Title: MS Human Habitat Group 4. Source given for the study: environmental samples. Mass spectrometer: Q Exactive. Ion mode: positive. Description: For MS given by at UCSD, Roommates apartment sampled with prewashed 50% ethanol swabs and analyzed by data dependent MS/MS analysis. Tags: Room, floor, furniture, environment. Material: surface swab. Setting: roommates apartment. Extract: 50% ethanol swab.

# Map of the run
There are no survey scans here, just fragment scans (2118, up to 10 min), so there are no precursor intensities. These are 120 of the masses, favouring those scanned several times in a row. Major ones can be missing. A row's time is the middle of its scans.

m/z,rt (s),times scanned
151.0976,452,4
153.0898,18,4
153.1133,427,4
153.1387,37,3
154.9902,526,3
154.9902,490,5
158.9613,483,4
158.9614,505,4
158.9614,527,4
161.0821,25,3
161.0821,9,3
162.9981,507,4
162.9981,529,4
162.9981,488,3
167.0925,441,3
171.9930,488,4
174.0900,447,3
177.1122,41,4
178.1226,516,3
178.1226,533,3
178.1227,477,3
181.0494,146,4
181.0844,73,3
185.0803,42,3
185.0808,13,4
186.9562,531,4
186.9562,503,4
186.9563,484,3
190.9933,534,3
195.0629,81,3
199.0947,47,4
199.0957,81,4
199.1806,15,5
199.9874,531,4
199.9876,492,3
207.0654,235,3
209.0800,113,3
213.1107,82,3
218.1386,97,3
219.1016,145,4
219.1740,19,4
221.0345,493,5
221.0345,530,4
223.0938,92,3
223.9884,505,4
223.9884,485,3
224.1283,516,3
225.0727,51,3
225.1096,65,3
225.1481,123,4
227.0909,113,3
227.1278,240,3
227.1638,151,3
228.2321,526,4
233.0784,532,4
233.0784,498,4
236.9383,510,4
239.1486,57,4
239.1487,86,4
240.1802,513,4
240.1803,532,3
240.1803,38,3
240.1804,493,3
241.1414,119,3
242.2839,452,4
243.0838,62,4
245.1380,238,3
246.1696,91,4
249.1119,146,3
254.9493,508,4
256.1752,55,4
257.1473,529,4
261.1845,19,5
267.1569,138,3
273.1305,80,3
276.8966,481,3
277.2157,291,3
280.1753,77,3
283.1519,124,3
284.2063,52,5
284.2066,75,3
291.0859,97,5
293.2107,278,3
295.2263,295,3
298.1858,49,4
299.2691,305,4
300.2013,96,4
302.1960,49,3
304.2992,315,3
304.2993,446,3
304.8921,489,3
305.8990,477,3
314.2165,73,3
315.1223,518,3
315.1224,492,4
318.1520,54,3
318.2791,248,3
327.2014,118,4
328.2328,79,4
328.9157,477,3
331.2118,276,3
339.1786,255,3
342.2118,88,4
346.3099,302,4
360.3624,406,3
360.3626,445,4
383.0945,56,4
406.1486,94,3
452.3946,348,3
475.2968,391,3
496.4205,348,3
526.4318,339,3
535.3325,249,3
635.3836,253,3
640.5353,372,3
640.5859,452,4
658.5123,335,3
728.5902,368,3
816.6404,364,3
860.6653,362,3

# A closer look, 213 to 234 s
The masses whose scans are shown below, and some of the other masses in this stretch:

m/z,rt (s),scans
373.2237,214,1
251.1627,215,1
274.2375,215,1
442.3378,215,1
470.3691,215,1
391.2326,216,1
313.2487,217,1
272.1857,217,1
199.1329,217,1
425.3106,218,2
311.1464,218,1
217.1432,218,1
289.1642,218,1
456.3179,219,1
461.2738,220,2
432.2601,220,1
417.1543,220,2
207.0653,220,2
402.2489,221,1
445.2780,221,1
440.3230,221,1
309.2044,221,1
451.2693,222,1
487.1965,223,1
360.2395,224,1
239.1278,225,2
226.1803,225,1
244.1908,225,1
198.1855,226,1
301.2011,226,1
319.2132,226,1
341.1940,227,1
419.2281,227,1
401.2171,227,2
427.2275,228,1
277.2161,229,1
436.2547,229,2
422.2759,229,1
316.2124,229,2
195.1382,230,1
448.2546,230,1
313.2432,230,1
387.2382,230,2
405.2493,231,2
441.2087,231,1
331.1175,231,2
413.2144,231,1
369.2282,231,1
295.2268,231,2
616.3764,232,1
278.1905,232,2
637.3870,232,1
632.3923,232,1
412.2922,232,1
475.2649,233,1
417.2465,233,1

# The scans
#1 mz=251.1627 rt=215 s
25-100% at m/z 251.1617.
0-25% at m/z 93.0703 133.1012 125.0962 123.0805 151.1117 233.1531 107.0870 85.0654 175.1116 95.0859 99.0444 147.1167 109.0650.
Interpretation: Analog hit: 5-hydroxyculmorin | CC1(C)C(O)CCC2(C)C3C(O)CC2(C)C(O)C31 | [M+H-2H2O]+ | delta +31.9898 | +O2. That gives C15H23O3+. The formula is firmer than the structure.
Annotated peaks: 251.1617 = C15H23O3+ precursor; 233.1531 = C15H21O2+ loss of H2O; 147.1167 = C11H15+; 125.0962 = C8H13O+; 123.0805 = C8H11O+; 109.0650 = C7H9O+; 99.0444 = C5H7O2+; 95.0859 = C7H11+; 93.0703 = C7H9+; 85.0654 = C5H9O+

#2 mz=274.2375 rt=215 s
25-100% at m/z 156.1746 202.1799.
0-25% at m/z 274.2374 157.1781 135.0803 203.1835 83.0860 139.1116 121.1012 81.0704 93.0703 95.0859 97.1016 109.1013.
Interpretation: Ion C15H32NO3+, likely [M+H]+ of C15H31NO3; structure open.
Annotated peaks: 274.2374 = C15H32NO3+ precursor; 202.1799 = C11H24NO2+ loss of C4H8O; 156.1746 = C10H22N+; 139.1116 = C9H15O+; 135.0803 = C9H11O+; 83.0860 = C6H11+

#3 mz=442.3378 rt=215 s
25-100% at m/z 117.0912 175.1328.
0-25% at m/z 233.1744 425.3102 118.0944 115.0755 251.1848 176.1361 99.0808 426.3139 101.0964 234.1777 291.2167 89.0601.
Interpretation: Likely PPG (7), CC(O)COC(C)COC(C)COC(C)COC(C)COC(C)COC(C)CO (C21H44O8, [M+NH4]+). Likely class: Organooxygen compounds.
Annotated peaks: 425.3102 = C21H45O8+ loss of NH3; 251.1848 = C12H27O5+; 233.1744 = C12H25O4+; 175.1328 = C9H19O3+; 117.0912 = C6H13O2+; 115.0755 = C6H11O2+; 99.0808 = C6H11O+
Chance of each structure for C21H44O8 [M+NH4]+: PPG (7), CC(O)COC(C)COC(C)COC(C)COC(C)COC(C)COC(C)CO (76%); CC(O)COCC(C)OCC(C)OCC(C)OCC(C)OCC(C)OCC(C)O (4%); other (20%)

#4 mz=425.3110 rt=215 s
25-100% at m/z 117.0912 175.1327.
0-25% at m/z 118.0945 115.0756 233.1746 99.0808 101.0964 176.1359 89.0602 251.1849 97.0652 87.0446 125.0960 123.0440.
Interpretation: Appears at about the same time as scan 3, and together they fit one molecule, C21H44O8, as [M+NH4]+ there and [M+H]+ here. Tentatively PPG (7), CC(O)COC(C)COC(C)COC(C)COC(C)COC(C)COC(C)CO (C21H44O8, [M+H]+).
Annotated peaks: 233.1746 = C12H25O4+; 175.1327 = C9H19O3+; 117.0912 = C6H13O2+; 115.0756 = C6H11O2+; 99.0808 = C6H11O+
Chance of each structure for C21H44O8 [M+H]+: PPG (7), CC(O)COC(C)COC(C)COC(C)COC(C)COC(C)COC(C)CO (68%); CC(O)COCC(C)OCC(C)OCC(C)OCC(C)OCC(C)OCC(C)O (7%); OCCCOCCCOCCCOCCCOCCCOCCCOCCCO (6%); other (19%)

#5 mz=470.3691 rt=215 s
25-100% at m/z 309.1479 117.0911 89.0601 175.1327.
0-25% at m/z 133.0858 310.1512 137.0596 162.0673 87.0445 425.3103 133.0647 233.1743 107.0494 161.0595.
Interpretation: Ion C23H52NO8+, likely [M+NH4]+ of C23H48O8; structure open. This scan alone may not settle the call.
Annotated peaks: 425.3103 = C21H45O8+ loss of C2H7N; 233.1743 = C12H25O4+; 175.1327 = C9H19O3+; 162.0673 = C10H10O2+•; 161.0595 = C10H9O2+; 137.0596 = C8H9O2+; 133.0647 = C9H9O+; 117.0911 = C6H13O2+; 107.0494 = C7H7O+; 89.0601 = C4H9O2+; 87.0445 = C4H7O2+
Chance of each structure for C23H48O8 [M+NH4]+: CCOCC(C)OCC(C)OCC(C)OCC(C)OCC(C)OCC(C)OCC(C)O (27%); CCOC(C)COC(C)COC(C)COC(C)COC(C)COC(C)COC(C)CO (7%); other (66%)

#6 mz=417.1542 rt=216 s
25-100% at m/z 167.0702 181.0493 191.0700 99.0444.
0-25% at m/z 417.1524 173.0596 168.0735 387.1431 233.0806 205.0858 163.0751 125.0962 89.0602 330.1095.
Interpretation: Ion formula C22H25O8+; adduct and structure open.
Annotated peaks: 417.1524 = C22H25O8+ precursor; 387.1431 = C21H23O7+ loss of CH2O; 233.0806 = C13H13O4+; 205.0858 = C12H13O3+; 191.0700 = C11H11O3+; 181.0493 = C9H9O4+; 173.0596 = C11H9O2+; 167.0702 = C9H11O3+; 163.0751 = C10H11O2+; 125.0962 = C8H13O+; 99.0444 = C5H7O2+; 89.0602 = C4H9O2+

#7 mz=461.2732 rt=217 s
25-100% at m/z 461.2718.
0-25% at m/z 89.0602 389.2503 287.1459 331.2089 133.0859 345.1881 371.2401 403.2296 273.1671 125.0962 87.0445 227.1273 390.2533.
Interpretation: Small ions: 125.0962 C8H13O+, 89.0602 C4H9O2+, 87.0445 C4H7O2+. Commonly read as 89.0602 (polyethylene glycol unit), though other structures fit.

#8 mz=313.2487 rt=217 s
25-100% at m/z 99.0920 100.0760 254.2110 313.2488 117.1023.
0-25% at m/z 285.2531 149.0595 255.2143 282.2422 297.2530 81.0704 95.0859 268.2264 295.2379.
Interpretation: Ion C17H33N2O3+, likely [M+H]+ of C17H32N2O3; structure open.
Annotated peaks: 313.2488 = C17H33N2O3+ precursor; 295.2379 = C17H31N2O2+ loss of H2O; 285.2531 = C16H33N2O2+ loss of CO; 268.2264 = C16H30NO2+ loss of CH3NO; 254.2110 = C15H28NO2+ loss of C2H5NO; 149.0595 = C9H9O2+; 117.1023 = C5H13N2O+; 100.0760 = C5H10NO+; 99.0920 = C5H11N2+; 95.0859 = C7H11+; 81.0704 = C6H9+

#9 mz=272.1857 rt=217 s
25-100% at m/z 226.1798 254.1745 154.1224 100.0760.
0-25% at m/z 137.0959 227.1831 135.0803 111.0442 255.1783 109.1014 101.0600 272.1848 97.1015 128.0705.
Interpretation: Ion C14H26NO4+, likely [M+H]+ of C14H25NO4; structure open.
Annotated peaks: 272.1848 = C14H26NO4+ precursor; 254.1745 = C14H24NO3+ loss of H2O; 226.1798 = C13H24NO2+ loss of CH2O2; 154.1224 = C9H16NO+; 137.0959 = C9H13O+; 135.0803 = C9H11O+; 128.0705 = C6H10NO2+; 111.0442 = C6H7O2+; 109.1014 = C8H13+; 101.0600 = C5H9O2+; 100.0760 = C5H10NO+; 97.1015 = C7H13+

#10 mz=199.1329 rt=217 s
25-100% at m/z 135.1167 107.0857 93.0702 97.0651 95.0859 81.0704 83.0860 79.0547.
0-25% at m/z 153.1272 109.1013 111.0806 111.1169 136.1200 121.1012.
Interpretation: Ion formula C11H19O3+; adduct and structure open.
Annotated peaks: 153.1272 = C10H17O+ loss of CH2O2; 135.1167 = C10H15+ loss of CH2O2 + H2O; 121.1012 = C9H13+ loss of C2H6O3; 111.1169 = C8H15+ loss of C3H4O3; 111.0806 = C7H11O+ loss of C4H8O2; 109.1013 = C8H13+ loss of C3H6O3; 107.0857 = C8H11+ loss of C3H8O3; 97.0651 = C6H9O+; 95.0859 = C7H11+; 93.0702 = C7H9+; 83.0860 = C6H11+; 81.0704 = C6H9+; 79.0547 = C6H7+

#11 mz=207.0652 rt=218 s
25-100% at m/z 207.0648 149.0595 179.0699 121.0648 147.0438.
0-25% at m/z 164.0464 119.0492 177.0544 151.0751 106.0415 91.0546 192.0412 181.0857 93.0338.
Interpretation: Ion formula C11H11O4+; adduct and structure open.
Annotated peaks: 207.0648 = C11H11O4+ precursor; 192.0412 = C10H8O4+•; 179.0699 = C10H11O3+ loss of CO; 177.0544 = C10H9O3+ loss of CH2O; 164.0464 = C9H8O3+•; 151.0751 = C9H11O2+ loss of C2O2; 149.0595 = C9H9O2+ loss of C2H2O2; 147.0438 = C9H7O2+ loss of C2H4O2; 121.0648 = C8H9O+ loss of C3H2O3; 119.0492 = C8H7O+ loss of C3H4O3; 106.0415 = C7H6O+•; 93.0338 = C6H5O+; 91.0546 = C7H7+

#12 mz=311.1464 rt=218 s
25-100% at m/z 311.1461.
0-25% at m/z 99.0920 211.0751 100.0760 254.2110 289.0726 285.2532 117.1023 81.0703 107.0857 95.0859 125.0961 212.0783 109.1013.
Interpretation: Ion formula C14H24NaO6+; adduct and structure open. Another ion of the same compound would help confirm this.

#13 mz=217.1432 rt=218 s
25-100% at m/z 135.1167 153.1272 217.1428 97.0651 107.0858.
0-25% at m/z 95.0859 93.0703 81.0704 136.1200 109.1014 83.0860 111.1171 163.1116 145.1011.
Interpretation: Ion formula C11H21O4+; adduct and structure open. Likely class: Fatty Acyls.
Annotated peaks: 217.1428 = C11H21O4+ precursor; 163.1116 = C11H15O+ loss of 3 H2O; 153.1272 = C10H17O+ loss of CH2O2 + H2O; 145.1011 = C11H13+; 135.1167 = C10H15+; 111.1171 = C8H15+; 109.1014 = C8H13+; 107.0858 = C8H11+; 97.0651 = C6H9O+; 95.0859 = C7H11+; 93.0703 = C7H9+; 83.0860 = C6H11+; 81.0704 = C6H9+

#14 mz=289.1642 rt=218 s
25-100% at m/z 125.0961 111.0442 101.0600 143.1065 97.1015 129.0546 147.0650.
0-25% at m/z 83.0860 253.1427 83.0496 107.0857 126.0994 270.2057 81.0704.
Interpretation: Ion formula C14H25O6+; adduct and structure open.
Annotated peaks: 253.1427 = C14H21O4+ loss of 2 H2O; 147.0650 = C6H11O4+; 143.1065 = C8H15O2+; 129.0546 = C6H9O3+; 125.0961 = C8H13O+; 111.0442 = C6H7O2+; 107.0857 = C8H11+; 101.0600 = C5H9O2+; 97.1015 = C7H13+; 83.0860 = C6H11+; 83.0496 = C5H7O+; 81.0704 = C6H9+

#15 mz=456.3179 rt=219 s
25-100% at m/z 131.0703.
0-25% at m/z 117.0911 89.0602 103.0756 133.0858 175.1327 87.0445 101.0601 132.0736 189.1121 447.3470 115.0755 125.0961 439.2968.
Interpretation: Ion C21H46NO9+, likely [M+NH4]+ of C21H42O9; structure open. This scan alone may not settle the call.
Annotated peaks: 189.1121 = C9H17O4+; 175.1327 = C9H19O3+; 131.0703 = C6H11O3+; 125.0961 = C8H13O+; 117.0911 = C6H13O2+; 115.0755 = C6H11O2+; 103.0756 = C5H11O2+; 101.0601 = C5H9O2+; 89.0602 = C4H9O2+; 87.0445 = C4H7O2+

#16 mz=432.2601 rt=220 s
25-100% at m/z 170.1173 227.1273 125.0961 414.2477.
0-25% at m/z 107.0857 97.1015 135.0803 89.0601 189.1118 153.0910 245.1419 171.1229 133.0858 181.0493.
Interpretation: Ion C21H38NO8+, likely [M+H]+ of C21H37NO8; structure open.
Annotated peaks: 414.2477 = C21H36NO7+ loss of H2O; 227.1273 = C12H19O4+; 189.1118 = C9H17O4+; 181.0493 = C9H9O4+; 170.1173 = C9H16NO2+; 153.0910 = C9H13O2+; 135.0803 = C9H11O+; 125.0961 = C8H13O+; 107.0857 = C8H11+; 97.1015 = C7H13+; 89.0601 = C4H9O2+

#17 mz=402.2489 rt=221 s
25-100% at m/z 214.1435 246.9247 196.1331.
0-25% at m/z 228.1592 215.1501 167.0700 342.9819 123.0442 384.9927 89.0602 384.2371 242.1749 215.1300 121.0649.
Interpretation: Ion C20H36NO7+, likely [M+H]+ of C20H35NO7; structure open.
Annotated peaks: 384.2371 = C20H34NO6+ loss of H2O; 242.1749 = C13H24NO3+; 228.1592 = C12H22NO3+; 214.1435 = C11H20NO3+; 196.1331 = C11H18NO2+; 167.0700 = C9H11O3+; 123.0442 = C7H7O2+; 121.0649 = C8H9O+; 89.0602 = C4H9O2+
Chance of each structure for C20H35NO7 [M+H]+: O=C(O)CCCCCCCC(=O)NCCOC(=O)CCCCCCCC(=O)O (in silico) (14%); other (86%)

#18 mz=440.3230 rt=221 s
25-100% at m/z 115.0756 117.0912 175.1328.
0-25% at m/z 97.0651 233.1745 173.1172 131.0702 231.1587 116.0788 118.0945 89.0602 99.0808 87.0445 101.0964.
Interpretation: Small ions: 117.0912 C6H13O2+, 115.0756 C6H11O2+, 101.0964 C6H13O+, 99.0808 C6H11O+, 97.0651 C6H9O+, 89.0602 C4H9O2+, 87.0445 C4H7O2+.

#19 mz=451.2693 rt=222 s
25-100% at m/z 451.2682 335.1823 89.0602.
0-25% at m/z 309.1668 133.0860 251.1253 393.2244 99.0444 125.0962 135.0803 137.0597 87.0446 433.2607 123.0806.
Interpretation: Losses from the precursor: H2O to 433.2607. Small ions: 125.0962 C8H13O+, 123.0806 C8H11O+, 99.0444 C5H7O2+, 89.0602 C4H9O2+, 87.0446 C4H7O2+. Commonly read as 89.0602 (polyethylene glycol unit), though other structures fit.

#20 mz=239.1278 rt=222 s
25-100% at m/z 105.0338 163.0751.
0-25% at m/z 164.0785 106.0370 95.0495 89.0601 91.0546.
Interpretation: Ion C13H19O4+, likely [M+H]+ of C13H18O4; structure open. Likely class: Benzene and substituted derivatives.
Annotated peaks: 163.0751 = C10H11O2+ loss of C3H8O2; 105.0338 = C7H5O+

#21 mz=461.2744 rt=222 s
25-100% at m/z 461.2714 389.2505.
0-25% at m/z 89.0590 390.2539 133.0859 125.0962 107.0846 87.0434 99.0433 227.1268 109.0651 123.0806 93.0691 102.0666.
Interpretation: Comes out with scan 15, and the two masses fit one molecule, C21H42O9, as [M+NH4]+ there and [M+Na]+ here. Without that clue: Small ions: 125.0962 C8H13O+, 123.0806 C8H11O+, 109.0651 C7H9O+, 89.0590 C4H9O2+, 87.0434 C4H7O2+. Commonly read as 89.0590 (polyethylene glycol unit), though other structures fit.

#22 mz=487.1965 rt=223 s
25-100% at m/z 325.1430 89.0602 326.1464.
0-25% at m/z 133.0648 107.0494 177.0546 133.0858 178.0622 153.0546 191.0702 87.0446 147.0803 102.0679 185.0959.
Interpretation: Level 4: C26H31O9+.
Annotated peaks: 325.1430 = C20H21O4+; 191.0702 = C11H11O3+; 185.0959 = C13H13O+; 178.0622 = C10H10O3+•; 177.0546 = C10H9O3+; 153.0546 = C8H9O3+; 147.0803 = C10H11O+; 133.0648 = C9H9O+; 107.0494 = C7H7O+; 89.0602 = C4H9O2+; 87.0446 = C4H7O2+

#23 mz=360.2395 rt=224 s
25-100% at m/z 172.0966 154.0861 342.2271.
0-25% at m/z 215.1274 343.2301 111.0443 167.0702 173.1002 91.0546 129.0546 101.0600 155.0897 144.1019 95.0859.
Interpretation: Ion C18H34NO6+, likely [M+H]+ of C18H33NO6; structure open.
Annotated peaks: 342.2271 = C18H32NO5+ loss of H2O; 215.1274 = C11H19O4+; 172.0966 = C8H14NO3+; 167.0702 = C9H11O3+; 154.0861 = C8H12NO2+; 144.1019 = C7H14NO2+; 129.0546 = C6H9O3+; 111.0443 = C6H7O2+; 101.0600 = C5H9O2+; 95.0859 = C7H11+; 91.0546 = C7H7+

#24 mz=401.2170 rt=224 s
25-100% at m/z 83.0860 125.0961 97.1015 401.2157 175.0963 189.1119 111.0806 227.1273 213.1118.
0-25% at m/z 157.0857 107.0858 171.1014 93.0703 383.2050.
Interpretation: Best ion formula, uncertain: C20H33O8+.
Annotated peaks: 401.2157 = C20H33O8+ precursor; 383.2050 = C20H31O7+ loss of H2O; 227.1273 = C12H19O4+; 213.1118 = C11H17O4+; 189.1119 = C9H17O4+; 175.0963 = C8H15O4+; 171.1014 = C9H15O3+; 157.0857 = C8H13O3+; 125.0961 = C8H13O+; 111.0806 = C7H11O+; 107.0858 = C8H11+; 97.1015 = C7H13+; 93.0703 = C7H9+; 83.0860 = C6H11+

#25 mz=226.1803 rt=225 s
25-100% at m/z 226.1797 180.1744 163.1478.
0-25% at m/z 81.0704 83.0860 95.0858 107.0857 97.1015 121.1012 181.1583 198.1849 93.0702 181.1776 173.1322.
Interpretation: Level 3: related to the [M+H-H2O]+ ion of Brassylic acid, O=C(O)CCCCCCCCCCCC(=O)O, with +HN -O (-0.9840 Da). That gives C13H24NO2+. Suggests O replaced by NH (such as acid to amide). The formula is firmer than the structure.
Annotated peaks: 226.1797 = C13H24NO2+ precursor; 181.1583 = C12H21O+ loss of CH3NO; 180.1744 = C12H22N+ loss of CH2O2; 173.1322 = C13H17+ loss of 2 H2O + NH3; 163.1478 = C12H19+ loss of CH5NO2; 121.1012 = C9H13+; 107.0857 = C8H11+; 97.1015 = C7H13+; 95.0858 = C7H11+; 93.0702 = C7H9+; 83.0860 = C6H11+; 81.0704 = C6H9+

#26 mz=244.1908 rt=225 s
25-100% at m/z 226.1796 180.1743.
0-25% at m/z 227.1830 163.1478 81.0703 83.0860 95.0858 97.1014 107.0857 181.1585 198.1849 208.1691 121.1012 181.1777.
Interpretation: Ion C13H26NO3+, likely [M+H]+ of C13H25NO3; structure open.
Annotated peaks: 226.1796 = C13H24NO2+ loss of H2O; 208.1691 = C13H22NO+ loss of 2 H2O; 198.1849 = C12H24NO+ loss of CH2O2; 181.1585 = C12H21O+ loss of CH5NO2; 180.1743 = C12H22N+ loss of CH2O2 + H2O; 163.1478 = C12H19+; 121.1012 = C9H13+; 107.0857 = C8H11+; 97.1014 = C7H13+; 95.0858 = C7H11+; 83.0860 = C6H11+; 81.0703 = C6H9+
Chance of each structure for C13H25NO3 [M+H]+: 13-amino-13-oxotridecanoic acid, NC(=O)CCCCCCCCCCCC(=O)O (in silico) (21%); other (79%)

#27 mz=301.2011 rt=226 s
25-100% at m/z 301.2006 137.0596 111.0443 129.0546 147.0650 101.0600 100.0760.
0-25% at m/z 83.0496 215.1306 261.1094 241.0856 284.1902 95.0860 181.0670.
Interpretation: Ion formula C16H29O5+; adduct and structure open.
Annotated peaks: 301.2006 = C16H29O5+ precursor; 147.0650 = C6H11O4+; 137.0596 = C8H9O2+; 129.0546 = C6H9O3+; 111.0443 = C6H7O2+; 101.0600 = C5H9O2+; 95.0860 = C7H11+; 83.0496 = C5H7O+

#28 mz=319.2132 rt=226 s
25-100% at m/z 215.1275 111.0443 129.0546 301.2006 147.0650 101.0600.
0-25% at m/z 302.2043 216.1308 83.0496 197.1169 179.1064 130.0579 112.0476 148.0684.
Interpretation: Ion C16H31O6+, likely [M+H]+ of C16H30O6; structure open. Likely class: Fatty Acyls.
Annotated peaks: 301.2006 = C16H29O5+ loss of H2O; 215.1275 = C11H19O4+; 147.0650 = C6H11O4+; 129.0546 = C6H9O3+; 111.0443 = C6H7O2+; 101.0600 = C5H9O2+; 83.0496 = C5H7O+
Chance of each structure for C16H30O6 [M+H]+: bis(3-hydroxy-2,2-dimethylpropyl) hexanedioate, CC(C)(CO)COC(=O)CCCCC(=O)OCC(C)(C)CO (21%); bis(5-hydroxypentyl) hexanedioate, O=C(CCCCC(=O)OCCCCCO)OCCCCCO (5%); other (74%)

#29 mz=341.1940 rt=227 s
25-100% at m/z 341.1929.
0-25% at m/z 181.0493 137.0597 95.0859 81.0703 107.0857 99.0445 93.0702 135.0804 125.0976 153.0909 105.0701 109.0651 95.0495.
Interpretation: Comes out with scan 28, and the two masses fit one molecule, C16H30O6, as [M+H]+ there and [M+Na]+ here. That would make the ion C16H30NaO6+.
Annotated peaks: 341.1929 = C16H30NaO6+ precursor; 153.0909 = C9H13O2+; 137.0597 = C8H9O2+; 135.0804 = C9H11O+; 109.0651 = C7H9O+; 107.0857 = C8H11+; 105.0701 = C8H9+; 99.0445 = C5H7O2+; 95.0859 = C7H11+; 95.0495 = C6H7O+; 93.0702 = C7H9+; 81.0703 = C6H9+

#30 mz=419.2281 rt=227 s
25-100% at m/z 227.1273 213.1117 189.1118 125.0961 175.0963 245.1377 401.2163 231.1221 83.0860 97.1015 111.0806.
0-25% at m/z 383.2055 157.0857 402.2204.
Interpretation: Best ion formula, uncertain: C20H35O9+.
Annotated peaks: 401.2163 = C20H33O8+ loss of H2O; 383.2055 = C20H31O7+ loss of 2 H2O; 245.1377 = C12H21O5+; 231.1221 = C11H19O5+; 227.1273 = C12H19O4+; 213.1117 = C11H17O4+; 189.1118 = C9H17O4+; 175.0963 = C8H15O4+; 157.0857 = C8H13O3+; 125.0961 = C8H13O+; 111.0806 = C7H11O+; 97.1015 = C7H13+; 83.0860 = C6H11+

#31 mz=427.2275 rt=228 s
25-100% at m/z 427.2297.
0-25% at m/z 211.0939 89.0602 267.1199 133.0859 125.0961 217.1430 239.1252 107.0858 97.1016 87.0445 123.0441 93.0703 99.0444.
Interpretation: Best ion formula, uncertain: C20H36NaO8+.
Annotated peaks: 427.2297 = C20H36NaO8+ precursor; 267.1199 = C12H20NaO5+; 239.1252 = C11H20NaO4+; 217.1430 = C11H21O4+; 211.0939 = C9H16NaO4+; 125.0961 = C8H13O+; 123.0441 = C7H7O2+; 107.0858 = C8H11+; 99.0444 = C5H7O2+; 97.1016 = C7H13+; 93.0703 = C7H9+; 89.0602 = C4H9O2+; 87.0445 = C4H7O2+

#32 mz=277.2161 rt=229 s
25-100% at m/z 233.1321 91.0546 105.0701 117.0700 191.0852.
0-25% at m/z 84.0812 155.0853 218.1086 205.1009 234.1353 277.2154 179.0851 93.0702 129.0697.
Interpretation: Small ions: 117.0700 C9H9+, 105.0701 C8H9+, 93.0702 C7H9+, 91.0546 C7H7+, 84.0812 C5H10N+. Commonly read as 91.0546 (benzyl or tropylium), 84.0812 (lysine or pipecolate immonium), though other structures fit.

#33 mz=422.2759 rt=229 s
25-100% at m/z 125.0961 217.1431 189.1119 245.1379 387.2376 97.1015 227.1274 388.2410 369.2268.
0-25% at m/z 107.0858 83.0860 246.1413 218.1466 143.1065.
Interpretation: Best ion formula, uncertain: C20H40NO8+.
Annotated peaks: 387.2376 = C20H35O7+ loss of H2O + NH3; 369.2268 = C20H33O6+ loss of 2 H2O + NH3; 245.1379 = C12H21O5+; 227.1274 = C12H19O4+; 217.1431 = C11H21O4+; 189.1119 = C9H17O4+; 143.1065 = C8H15O2+; 125.0961 = C8H13O+; 107.0858 = C8H11+; 97.1015 = C7H13+; 83.0860 = C6H11+

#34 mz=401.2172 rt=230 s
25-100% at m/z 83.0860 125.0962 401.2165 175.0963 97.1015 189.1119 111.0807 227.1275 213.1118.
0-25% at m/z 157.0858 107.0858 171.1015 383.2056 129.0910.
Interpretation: Best ion formula, uncertain: C20H33O8+.
Annotated peaks: 401.2165 = C20H33O8+ precursor; 383.2056 = C20H31O7+ loss of H2O; 227.1275 = C12H19O4+; 213.1118 = C11H17O4+; 189.1119 = C9H17O4+; 175.0963 = C8H15O4+; 171.1015 = C9H15O3+; 157.0858 = C8H13O3+; 129.0910 = C7H13O2+; 125.0962 = C8H13O+; 111.0807 = C7H11O+; 107.0858 = C8H11+; 97.1015 = C7H13+; 83.0860 = C6H11+

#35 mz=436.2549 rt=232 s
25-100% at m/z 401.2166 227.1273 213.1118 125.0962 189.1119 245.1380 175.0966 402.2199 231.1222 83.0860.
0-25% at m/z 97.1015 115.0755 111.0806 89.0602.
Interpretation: Best ion formula, uncertain: C20H38NO9+.
Annotated peaks: 401.2166 = C20H33O8+ loss of H2O + NH3; 245.1380 = C12H21O5+; 231.1222 = C11H19O5+; 227.1273 = C12H19O4+; 213.1118 = C11H17O4+; 189.1119 = C9H17O4+; 175.0966 = C8H15O4+; 125.0962 = C8H13O+; 115.0755 = C6H11O2+; 111.0806 = C7H11O+; 97.1015 = C7H13+; 89.0602 = C4H9O2+; 83.0860 = C6H11+

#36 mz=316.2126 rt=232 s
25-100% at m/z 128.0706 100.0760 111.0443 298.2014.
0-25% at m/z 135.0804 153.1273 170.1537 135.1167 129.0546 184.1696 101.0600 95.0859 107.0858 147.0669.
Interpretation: Ion C16H30NO5+, likely [M+H]+ of C16H29NO5; structure open.
Annotated peaks: 298.2014 = C16H28NO4+ loss of H2O; 184.1696 = C11H22NO+; 170.1537 = C10H20NO+; 153.1273 = C10H17O+; 135.1167 = C10H15+; 135.0804 = C9H11O+; 129.0546 = C6H9O3+; 128.0706 = C6H10NO2+; 111.0443 = C6H7O2+; 107.0858 = C8H11+; 101.0600 = C5H9O2+; 100.0760 = C5H10NO+; 95.0859 = C7H11+

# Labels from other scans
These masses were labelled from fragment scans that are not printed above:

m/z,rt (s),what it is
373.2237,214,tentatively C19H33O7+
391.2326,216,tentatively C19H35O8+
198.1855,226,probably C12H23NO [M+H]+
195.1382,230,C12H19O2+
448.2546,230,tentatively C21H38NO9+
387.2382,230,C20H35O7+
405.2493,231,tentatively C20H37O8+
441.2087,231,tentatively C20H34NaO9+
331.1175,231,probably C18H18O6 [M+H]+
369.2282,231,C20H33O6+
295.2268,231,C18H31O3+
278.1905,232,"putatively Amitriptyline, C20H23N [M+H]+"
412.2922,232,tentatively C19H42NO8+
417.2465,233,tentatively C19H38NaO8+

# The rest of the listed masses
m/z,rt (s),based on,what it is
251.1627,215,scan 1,C15H23O3+
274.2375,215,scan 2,probably C15H31NO3 [M+H]+
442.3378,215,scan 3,"likely PPG (7), C21H44O8 [M+NH4]+, usually a lab contaminant"
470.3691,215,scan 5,probably C23H48O8 [M+NH4]+
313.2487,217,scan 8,probably C17H32N2O3 [M+H]+
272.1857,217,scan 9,probably C14H25NO4 [M+H]+
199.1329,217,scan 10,C11H19O3+
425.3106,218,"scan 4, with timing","probably [M+H]+ of the molecule that gives 442.3378 (likely PPG (7)), usually a lab contaminant"
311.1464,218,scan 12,probably C14H24NaO6+
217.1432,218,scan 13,C11H21O4+
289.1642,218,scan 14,C14H25O6+
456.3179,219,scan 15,probably C21H42O9 [M+NH4]+
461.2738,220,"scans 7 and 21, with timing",probably [M+Na]+ of the molecule that gives 456.3179 (C21H42O9)
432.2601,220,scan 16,probably C21H37NO8 [M+H]+
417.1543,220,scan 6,C22H25O8+
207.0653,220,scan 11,C11H11O4+
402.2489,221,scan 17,probably C20H35NO7 [M+H]+
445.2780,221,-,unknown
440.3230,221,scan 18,unknown
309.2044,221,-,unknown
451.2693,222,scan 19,unknown
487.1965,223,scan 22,C26H31O9+
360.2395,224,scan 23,probably C18H33NO6 [M+H]+
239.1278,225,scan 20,probably C13H18O4 [M+H]+
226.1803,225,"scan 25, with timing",probably [M+H-H2O]+ of the molecule that gives 244.1908 (C13H25NO3)
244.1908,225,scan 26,probably C13H25NO3 [M+H]+
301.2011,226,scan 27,C16H29O5+
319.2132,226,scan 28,probably C16H30O6 [M+H]+
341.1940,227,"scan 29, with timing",probably [M+Na]+ of the molecule that gives 319.2132 (C16H30O6)
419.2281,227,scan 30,tentatively C20H35O9+
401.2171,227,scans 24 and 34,tentatively C20H33O8+
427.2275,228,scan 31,tentatively C20H36NaO8+
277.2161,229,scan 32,unknown
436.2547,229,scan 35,tentatively C20H38NO9+
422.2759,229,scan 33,tentatively C20H40NO8+
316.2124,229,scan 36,probably C16H29NO5 [M+H]+
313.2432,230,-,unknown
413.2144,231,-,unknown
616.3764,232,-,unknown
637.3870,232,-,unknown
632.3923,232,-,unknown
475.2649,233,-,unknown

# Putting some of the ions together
- At 215 s, 2 masses probably come from one molecule, likely PPG (7) (C21H44O8), usually a lab contaminant: 442.3378 [M+NH4]+ and 425.3106 [M+H]+.
- At 219 s, 2 masses probably come from one molecule, C21H42O9: 456.3179 [M+NH4]+ and 461.2738 [M+Na]+.
- At 225 s, 2 masses probably come from one molecule, C13H25NO3: 244.1908 [M+H]+ and 226.1803 [M+H-H2O]+.
- At 226 s, 2 masses probably come from one molecule, C16H30O6: 319.2132 [M+H]+ and 341.1940 [M+Na]+.